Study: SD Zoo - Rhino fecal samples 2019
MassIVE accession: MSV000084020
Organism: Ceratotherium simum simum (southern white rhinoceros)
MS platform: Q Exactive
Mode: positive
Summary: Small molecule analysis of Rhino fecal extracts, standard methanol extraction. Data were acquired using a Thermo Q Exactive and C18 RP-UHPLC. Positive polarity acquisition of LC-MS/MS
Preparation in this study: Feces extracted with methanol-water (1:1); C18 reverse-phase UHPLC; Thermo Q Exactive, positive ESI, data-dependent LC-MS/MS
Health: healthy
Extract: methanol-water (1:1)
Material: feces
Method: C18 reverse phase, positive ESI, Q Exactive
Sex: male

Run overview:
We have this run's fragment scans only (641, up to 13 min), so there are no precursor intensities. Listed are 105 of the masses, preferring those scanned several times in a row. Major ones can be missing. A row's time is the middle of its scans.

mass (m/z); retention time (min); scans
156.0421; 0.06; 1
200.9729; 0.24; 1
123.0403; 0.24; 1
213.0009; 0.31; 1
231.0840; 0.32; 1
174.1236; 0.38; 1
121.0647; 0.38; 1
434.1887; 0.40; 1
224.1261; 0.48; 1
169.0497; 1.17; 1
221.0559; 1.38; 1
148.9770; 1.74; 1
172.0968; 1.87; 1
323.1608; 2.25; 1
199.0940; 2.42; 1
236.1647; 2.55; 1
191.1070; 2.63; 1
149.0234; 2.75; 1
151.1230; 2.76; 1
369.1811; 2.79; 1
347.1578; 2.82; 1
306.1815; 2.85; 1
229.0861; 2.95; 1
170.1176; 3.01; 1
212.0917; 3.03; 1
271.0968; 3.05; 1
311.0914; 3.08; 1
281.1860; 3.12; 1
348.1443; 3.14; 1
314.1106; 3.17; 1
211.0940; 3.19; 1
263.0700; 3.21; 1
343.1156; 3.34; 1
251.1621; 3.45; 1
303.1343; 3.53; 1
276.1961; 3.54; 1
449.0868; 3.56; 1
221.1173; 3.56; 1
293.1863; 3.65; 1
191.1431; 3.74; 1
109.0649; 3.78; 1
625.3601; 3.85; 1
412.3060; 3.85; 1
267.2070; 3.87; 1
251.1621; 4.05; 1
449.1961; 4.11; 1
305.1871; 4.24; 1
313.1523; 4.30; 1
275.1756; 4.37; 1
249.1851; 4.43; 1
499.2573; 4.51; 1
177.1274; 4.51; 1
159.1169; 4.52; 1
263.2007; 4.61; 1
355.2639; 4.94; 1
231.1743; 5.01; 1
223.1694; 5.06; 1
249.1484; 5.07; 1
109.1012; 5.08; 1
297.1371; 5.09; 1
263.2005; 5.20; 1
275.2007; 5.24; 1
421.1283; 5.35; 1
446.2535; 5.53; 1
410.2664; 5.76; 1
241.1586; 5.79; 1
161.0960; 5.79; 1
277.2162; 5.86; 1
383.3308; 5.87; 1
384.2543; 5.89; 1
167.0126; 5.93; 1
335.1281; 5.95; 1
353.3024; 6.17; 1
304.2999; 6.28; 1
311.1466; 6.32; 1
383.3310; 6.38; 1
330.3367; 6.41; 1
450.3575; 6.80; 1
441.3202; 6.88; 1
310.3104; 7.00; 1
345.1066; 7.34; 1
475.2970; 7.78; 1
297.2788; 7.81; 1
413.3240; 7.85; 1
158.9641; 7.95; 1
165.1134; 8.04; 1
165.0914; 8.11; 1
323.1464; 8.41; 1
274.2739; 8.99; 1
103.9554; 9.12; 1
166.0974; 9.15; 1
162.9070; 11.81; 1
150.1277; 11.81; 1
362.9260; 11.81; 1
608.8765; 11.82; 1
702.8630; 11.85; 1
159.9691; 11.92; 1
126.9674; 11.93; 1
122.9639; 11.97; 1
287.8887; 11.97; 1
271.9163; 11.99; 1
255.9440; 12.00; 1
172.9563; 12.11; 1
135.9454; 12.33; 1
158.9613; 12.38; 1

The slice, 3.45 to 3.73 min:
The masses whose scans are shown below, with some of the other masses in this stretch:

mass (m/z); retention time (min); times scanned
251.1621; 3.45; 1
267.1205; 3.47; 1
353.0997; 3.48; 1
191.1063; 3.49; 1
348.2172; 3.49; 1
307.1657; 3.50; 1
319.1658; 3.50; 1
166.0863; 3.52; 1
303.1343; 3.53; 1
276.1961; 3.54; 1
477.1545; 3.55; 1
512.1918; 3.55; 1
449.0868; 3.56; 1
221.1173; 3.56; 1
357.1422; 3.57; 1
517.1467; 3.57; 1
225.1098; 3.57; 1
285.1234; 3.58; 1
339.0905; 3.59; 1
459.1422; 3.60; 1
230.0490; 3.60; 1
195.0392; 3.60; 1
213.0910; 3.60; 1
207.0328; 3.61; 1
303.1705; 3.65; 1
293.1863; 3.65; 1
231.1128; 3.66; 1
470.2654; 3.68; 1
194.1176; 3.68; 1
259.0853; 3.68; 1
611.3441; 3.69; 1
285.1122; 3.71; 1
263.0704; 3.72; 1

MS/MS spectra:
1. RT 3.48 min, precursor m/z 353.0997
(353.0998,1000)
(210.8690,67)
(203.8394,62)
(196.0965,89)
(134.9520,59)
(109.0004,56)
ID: Ion formula probably C18H18NaO6+. This scan alone may not settle the call.

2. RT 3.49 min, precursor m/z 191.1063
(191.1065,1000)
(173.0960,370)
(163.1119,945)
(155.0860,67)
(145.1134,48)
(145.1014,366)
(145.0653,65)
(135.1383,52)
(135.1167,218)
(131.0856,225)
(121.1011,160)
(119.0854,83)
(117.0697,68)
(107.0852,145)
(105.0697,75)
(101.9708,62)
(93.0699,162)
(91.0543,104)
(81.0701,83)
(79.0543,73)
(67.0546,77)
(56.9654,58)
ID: Ion formula C12H15O2+; adduct and structure open. Confidence 1.00.
Annotated peaks: m/z 191.1065 precursor | m/z 173.0960 C12H13O+ loss of H2O | m/z 163.1119 C11H15O+ loss of CO | m/z 155.0860 C12H11+ loss of 2 H2O | m/z 145.1014 C11H13+ loss of CH2O2 | m/z 145.0653 C10H9O+ loss of C2H6O | m/z 135.1167 C10H15+ loss of C2O2 | m/z 131.0856 C10H11+ loss of C2H4O2 | m/z 121.1011 C9H13+ loss of C3H2O2 | m/z 119.0854 C9H11+ loss of C3H4O2 | m/z 117.0697 C9H9+ loss of C3H6O2 | m/z 107.0852 C8H11+ loss of C4H4O2 | m/z 105.0697 C8H9+ loss of C4H6O2 | m/z 93.0699 C7H9+ loss of C5H6O2 | m/z 91.0543 C7H7+ | m/z 81.0701 C6H9+ | m/z 79.0543 C6H7+ | m/z 67.0546 C5H7+
Candidates, with the chance of each: 0.09 CCC=Cc1oc(O)c2c1CCC=C2 as [M+H]+ | 0.05 O=C1CC2CCC(=O)C2CC=CCCO1 as [M+H-H2O]+ | 0.04 O=C(O)CCCCCCC1=CC=CC1=O as [M+H-H2O]+ (in silico) | 0.82 something else

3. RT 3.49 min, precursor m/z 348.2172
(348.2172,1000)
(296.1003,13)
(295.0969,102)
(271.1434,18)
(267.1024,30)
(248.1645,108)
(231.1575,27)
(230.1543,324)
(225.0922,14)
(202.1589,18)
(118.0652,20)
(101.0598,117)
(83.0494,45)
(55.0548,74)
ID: Ion formula probably C20H30NO4+. Confidence 0.89.
Annotated peaks: m/z 348.2172 precursor | m/z 248.1645 C15H22NO2+ | m/z 230.1543 C15H20NO+ | m/z 202.1589 C14H20N+ | m/z 118.0652 C8H8N+ | m/z 101.0598 C5H9O2+ | m/z 83.0494 C5H7O+ | m/z 55.0548 C4H7+
Candidates for C20H30NO4 [M]+, with the chance of each: 0.13 O=C(O)CCCCCCCC=Cc1cccc[n+]1CCCCC(=O)O (in silico) | 0.04 O=C(O)CCCCCCCC=Cc1ccc[n+](CCCCC(=O)O)c1 (in silico) | 0.83 something else

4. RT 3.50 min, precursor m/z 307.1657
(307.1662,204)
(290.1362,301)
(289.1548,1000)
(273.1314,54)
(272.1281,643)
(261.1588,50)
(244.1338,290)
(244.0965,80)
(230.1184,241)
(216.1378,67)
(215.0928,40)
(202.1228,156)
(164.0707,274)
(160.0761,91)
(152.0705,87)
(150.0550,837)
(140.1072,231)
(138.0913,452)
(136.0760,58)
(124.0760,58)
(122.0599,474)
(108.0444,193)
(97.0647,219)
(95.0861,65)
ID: Ion formula C16H23N2O4+; adduct and structure open. Confidence 0.98.
Annotated peaks: m/z 307.1662 precursor | m/z 289.1548 C16H21N2O3+ loss of H2O | m/z 272.1281 C16H18NO3+ loss of H2O + NH3 | m/z 244.1338 C15H18NO2+ loss of CH5NO2 | m/z 244.0965 C14H14NO3+ | m/z 230.1184 C14H16NO2+ loss of C2H7NO2 | m/z 216.1378 C14H18NO+ loss of C2H5NO3 | m/z 202.1228 C13H16NO+ | m/z 164.0707 C9H10NO2+ | m/z 160.0761 C10H10NO+ | m/z 152.0705 C8H10NO2+ | m/z 150.0550 C8H8NO2+ | m/z 140.1072 C8H14NO+ | m/z 138.0913 C8H12NO+ | m/z 136.0760 C8H10NO+ | m/z 124.0760 C7H10NO+ | m/z 122.0599 C7H8NO+ | m/z 108.0444 C6H6NO+ | m/z 97.0647 C6H9O+ | m/z 95.0861 C7H11+

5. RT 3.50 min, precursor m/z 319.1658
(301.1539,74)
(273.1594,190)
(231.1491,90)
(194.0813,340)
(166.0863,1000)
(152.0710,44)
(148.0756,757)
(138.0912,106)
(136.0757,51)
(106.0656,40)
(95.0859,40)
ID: C17H23N2O4+; most likely C17H22N2O4 as [M+H]+. No structure assigned. Confidence 0.93.
Annotated peaks: m/z 301.1539 C17H21N2O3+ loss of H2O | m/z 273.1594 C16H21N2O2+ loss of CH2O2 | m/z 231.1491 C14H19N2O+ loss of C3H4O3 | m/z 194.0813 C10H12NO3+ | m/z 166.0863 C9H12NO2+ | m/z 152.0710 C8H10NO2+ | m/z 148.0756 C9H10NO+ | m/z 138.0912 C8H12NO+ | m/z 136.0757 C8H10NO+ | m/z 106.0656 C7H8N+ | m/z 95.0859 C7H11+

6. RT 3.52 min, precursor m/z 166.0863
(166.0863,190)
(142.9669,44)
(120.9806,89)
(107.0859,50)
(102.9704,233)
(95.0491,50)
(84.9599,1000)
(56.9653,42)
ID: Ion formula C9H12NO2+; adduct and structure open. Some main peaks are unassigned, so the spectrum may be mixed.

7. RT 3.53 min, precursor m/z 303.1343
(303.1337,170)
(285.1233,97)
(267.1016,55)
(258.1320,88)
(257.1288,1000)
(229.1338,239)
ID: C16H19N2O4+; most likely C16H18N2O4 as [M+H]+. No structure assigned. Confidence 0.91.
Annotated peaks: m/z 303.1337 precursor | m/z 285.1233 C16H17N2O3+ loss of H2O | m/z 257.1288 C15H17N2O2+ loss of CH2O2 | m/z 229.1338 C14H17N2O+ loss of C2H2O3
Candidates for C16H18N2O4 [M+H]+, with the chance of each: 0.10 C=CC1=C(C)C(=CC2=C(C)C(CCC(=O)O)C(=O)N2)NC1=O | 0.07 CCC1=C(C)C(=O)NC1=CC1=NC(=O)C(CCC(=O)O)=C1C (in silico) | 0.83 something else

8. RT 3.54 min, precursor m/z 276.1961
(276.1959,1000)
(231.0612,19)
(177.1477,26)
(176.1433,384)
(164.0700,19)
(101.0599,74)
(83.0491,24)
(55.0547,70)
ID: Ion formula C17H26NO2+; adduct and structure open. Confidence 0.99.
Annotated peaks: m/z 276.1959 precursor | m/z 176.1433 C12H18N+ | m/z 164.0700 C9H10NO2+ | m/z 101.0599 C5H9O2+ | m/z 83.0491 C5H7O+ | m/z 55.0547 C4H7+

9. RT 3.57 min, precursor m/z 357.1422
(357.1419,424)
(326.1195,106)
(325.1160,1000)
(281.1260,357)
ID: C17H22N2NaO5+; most likely C17H22N2O5 as [M+Na]+. No structure assigned. Confidence 0.80. Class: Carboxylic acids and derivatives.
Annotated peaks: m/z 357.1419 precursor | m/z 325.1160 C16H18N2NaO4+ loss of CH4O | m/z 281.1260 C15H18N2NaO2+ loss of C2H4O3

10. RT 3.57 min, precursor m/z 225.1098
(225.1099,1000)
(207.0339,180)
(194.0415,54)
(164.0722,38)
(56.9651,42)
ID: Ion formula probably C10H18NaO4+. This scan alone may not settle the call.

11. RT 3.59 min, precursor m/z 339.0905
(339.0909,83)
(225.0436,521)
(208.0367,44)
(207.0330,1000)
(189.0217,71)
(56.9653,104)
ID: Reads as siloxane background ion. Confidence 0.95.

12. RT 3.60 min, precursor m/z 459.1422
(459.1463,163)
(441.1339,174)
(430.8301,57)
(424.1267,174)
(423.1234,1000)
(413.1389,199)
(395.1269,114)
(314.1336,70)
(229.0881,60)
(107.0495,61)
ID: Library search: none. No formula scored well. Precursor loses CH2O2 + H2O to 395.1269. Small ions: 107.0495 C7H7O+.

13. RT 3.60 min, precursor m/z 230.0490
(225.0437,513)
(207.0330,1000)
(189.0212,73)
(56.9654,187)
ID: Reads as siloxane background ion. Confidence 0.95.

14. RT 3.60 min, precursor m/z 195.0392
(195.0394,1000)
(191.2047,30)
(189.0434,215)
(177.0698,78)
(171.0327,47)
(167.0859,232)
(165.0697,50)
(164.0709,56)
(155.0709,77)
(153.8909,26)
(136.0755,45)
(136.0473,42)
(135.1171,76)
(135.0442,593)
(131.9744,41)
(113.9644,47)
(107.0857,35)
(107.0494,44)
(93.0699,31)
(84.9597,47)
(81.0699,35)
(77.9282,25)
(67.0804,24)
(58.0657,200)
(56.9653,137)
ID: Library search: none. No formula scored well.

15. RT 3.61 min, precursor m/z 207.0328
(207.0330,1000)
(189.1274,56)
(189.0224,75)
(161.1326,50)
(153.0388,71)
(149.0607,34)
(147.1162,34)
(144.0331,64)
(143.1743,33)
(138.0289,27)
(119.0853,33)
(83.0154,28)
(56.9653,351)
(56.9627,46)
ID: Reads as inorganic or metal-containing ion. This scan alone may not settle the call. Confidence 0.78.

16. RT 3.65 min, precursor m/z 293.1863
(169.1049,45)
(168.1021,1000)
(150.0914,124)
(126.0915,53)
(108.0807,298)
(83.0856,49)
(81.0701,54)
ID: Ion formula C16H25N2O3+; adduct and structure open. Confidence 0.98.
Annotated peaks: m/z 168.1021 C9H14NO2+ | m/z 150.0914 C9H12NO+ | m/z 126.0915 C7H12NO+ | m/z 108.0807 C7H10N+ | m/z 83.0856 C6H11+ | m/z 81.0701 C6H9+

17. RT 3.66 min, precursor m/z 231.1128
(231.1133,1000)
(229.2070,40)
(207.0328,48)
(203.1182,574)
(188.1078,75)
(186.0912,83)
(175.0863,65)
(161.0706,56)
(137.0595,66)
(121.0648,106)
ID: Ion formula C13H15N2O2+; adduct and structure open. Confidence 0.99.
Annotated peaks: m/z 231.1133 precursor | m/z 203.1182 C12H15N2O+ loss of CO | m/z 188.1078 C12H14NO+ loss of HNCO | m/z 186.0912 C12H12NO+ loss of CH3NO | m/z 175.0863 C10H11N2O+ loss of C3H4O | m/z 161.0706 C9H9N2O+ loss of C4H6O | m/z 137.0595 C8H9O2+ loss of C5H6N2 | m/z 121.0648 C8H9O+

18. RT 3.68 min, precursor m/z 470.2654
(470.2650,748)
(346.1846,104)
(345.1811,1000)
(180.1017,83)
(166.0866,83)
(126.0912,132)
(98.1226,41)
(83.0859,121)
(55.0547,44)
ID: Ion formula C26H36N3O5+; adduct and structure open. Possibly formed in the source. Confidence 0.93.
Annotated peaks: m/z 470.2650 precursor | m/z 345.1811 C19H25N2O4+ | m/z 180.1017 C10H14NO2+ | m/z 166.0866 C9H12NO2+ | m/z 126.0912 C7H12NO+ | m/z 83.0859 C6H11+ | m/z 55.0547 C4H7+

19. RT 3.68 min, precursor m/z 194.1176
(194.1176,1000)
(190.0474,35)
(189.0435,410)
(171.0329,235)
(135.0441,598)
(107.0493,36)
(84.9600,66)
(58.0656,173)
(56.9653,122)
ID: Ion formula C11H16NO2+; adduct and structure open.

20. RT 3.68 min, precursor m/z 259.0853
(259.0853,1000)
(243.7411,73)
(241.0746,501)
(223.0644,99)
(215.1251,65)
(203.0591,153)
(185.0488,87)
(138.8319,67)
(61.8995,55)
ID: Reads as metal adduct ion. Confidence 0.90.

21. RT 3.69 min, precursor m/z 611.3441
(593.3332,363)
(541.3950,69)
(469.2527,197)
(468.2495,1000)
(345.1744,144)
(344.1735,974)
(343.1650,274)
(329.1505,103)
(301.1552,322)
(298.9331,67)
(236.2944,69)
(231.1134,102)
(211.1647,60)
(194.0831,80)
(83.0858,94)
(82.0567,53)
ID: C33H47N4O7+; most likely C33H46N4O7 as [M+H]+. No structure assigned. Confidence 0.94. Class: Tetrapyrroles and derivatives.
Annotated peaks: m/z 593.3332 C33H45N4O6+ loss of H2O | m/z 468.2495 C26H34N3O5+ | m/z 344.1735 C19H24N2O4+• | m/z 343.1650 C19H23N2O4+ | m/z 329.1505 C18H21N2O4+ | m/z 301.1552 C17H21N2O3+ | m/z 231.1134 C13H15N2O2+ | m/z 83.0858 C6H11+

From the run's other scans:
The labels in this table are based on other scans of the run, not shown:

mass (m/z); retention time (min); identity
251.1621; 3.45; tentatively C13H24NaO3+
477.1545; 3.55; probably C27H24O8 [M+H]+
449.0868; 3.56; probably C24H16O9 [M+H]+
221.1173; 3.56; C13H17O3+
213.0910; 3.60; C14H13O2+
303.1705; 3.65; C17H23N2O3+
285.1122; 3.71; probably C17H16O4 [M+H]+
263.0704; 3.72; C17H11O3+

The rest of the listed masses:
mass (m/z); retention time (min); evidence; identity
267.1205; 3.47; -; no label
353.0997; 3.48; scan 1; tentatively C18H18NaO6+
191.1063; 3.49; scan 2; C12H15O2+
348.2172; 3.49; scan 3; tentatively C20H30NO4+
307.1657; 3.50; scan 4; C16H23N2O4+
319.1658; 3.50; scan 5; probably C17H22N2O4 [M+H]+
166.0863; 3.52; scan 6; probably C9H12NO2+ (the spectrum may be mixed)
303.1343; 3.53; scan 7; probably C16H18N2O4 [M+H]+
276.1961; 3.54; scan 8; C17H26NO2+
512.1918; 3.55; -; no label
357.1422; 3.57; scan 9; probably C17H22N2O5 [M+Na]+
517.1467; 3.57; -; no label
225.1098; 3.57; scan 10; tentatively C10H18NaO4+
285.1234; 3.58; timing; probably [M+H-H2O]+ of the molecule that gives 303.1343 (C16H18N2O4)
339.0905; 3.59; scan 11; probably a siloxane background ion
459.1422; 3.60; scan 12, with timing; probably [M+H-H2O]+ of the molecule that gives 477.1545 (C27H24O8)
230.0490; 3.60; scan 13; probably a siloxane background ion
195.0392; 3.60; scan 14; no label
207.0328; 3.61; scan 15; probably an inorganic or metal-containing ion
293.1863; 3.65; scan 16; C16H25N2O3+
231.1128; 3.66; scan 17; C13H15N2O2+
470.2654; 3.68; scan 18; probably C26H36N3O5+
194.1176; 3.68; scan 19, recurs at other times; probably C11H16NO2+ (perhaps background, or a peak's tail)
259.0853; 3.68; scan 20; probably a metal adduct ion
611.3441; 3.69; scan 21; probably C33H46N4O7 [M+H]+

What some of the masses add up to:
- At 3.53 min, 2 masses probably come from one molecule, C16H18N2O4: 303.1343 [M+H]+ and 285.1234 [M+H-H2O]+.
- At 3.55 min, 2 masses probably come from one molecule, C27H24O8: 477.1545 [M+H]+ and 459.1422 [M+H-H2O]+.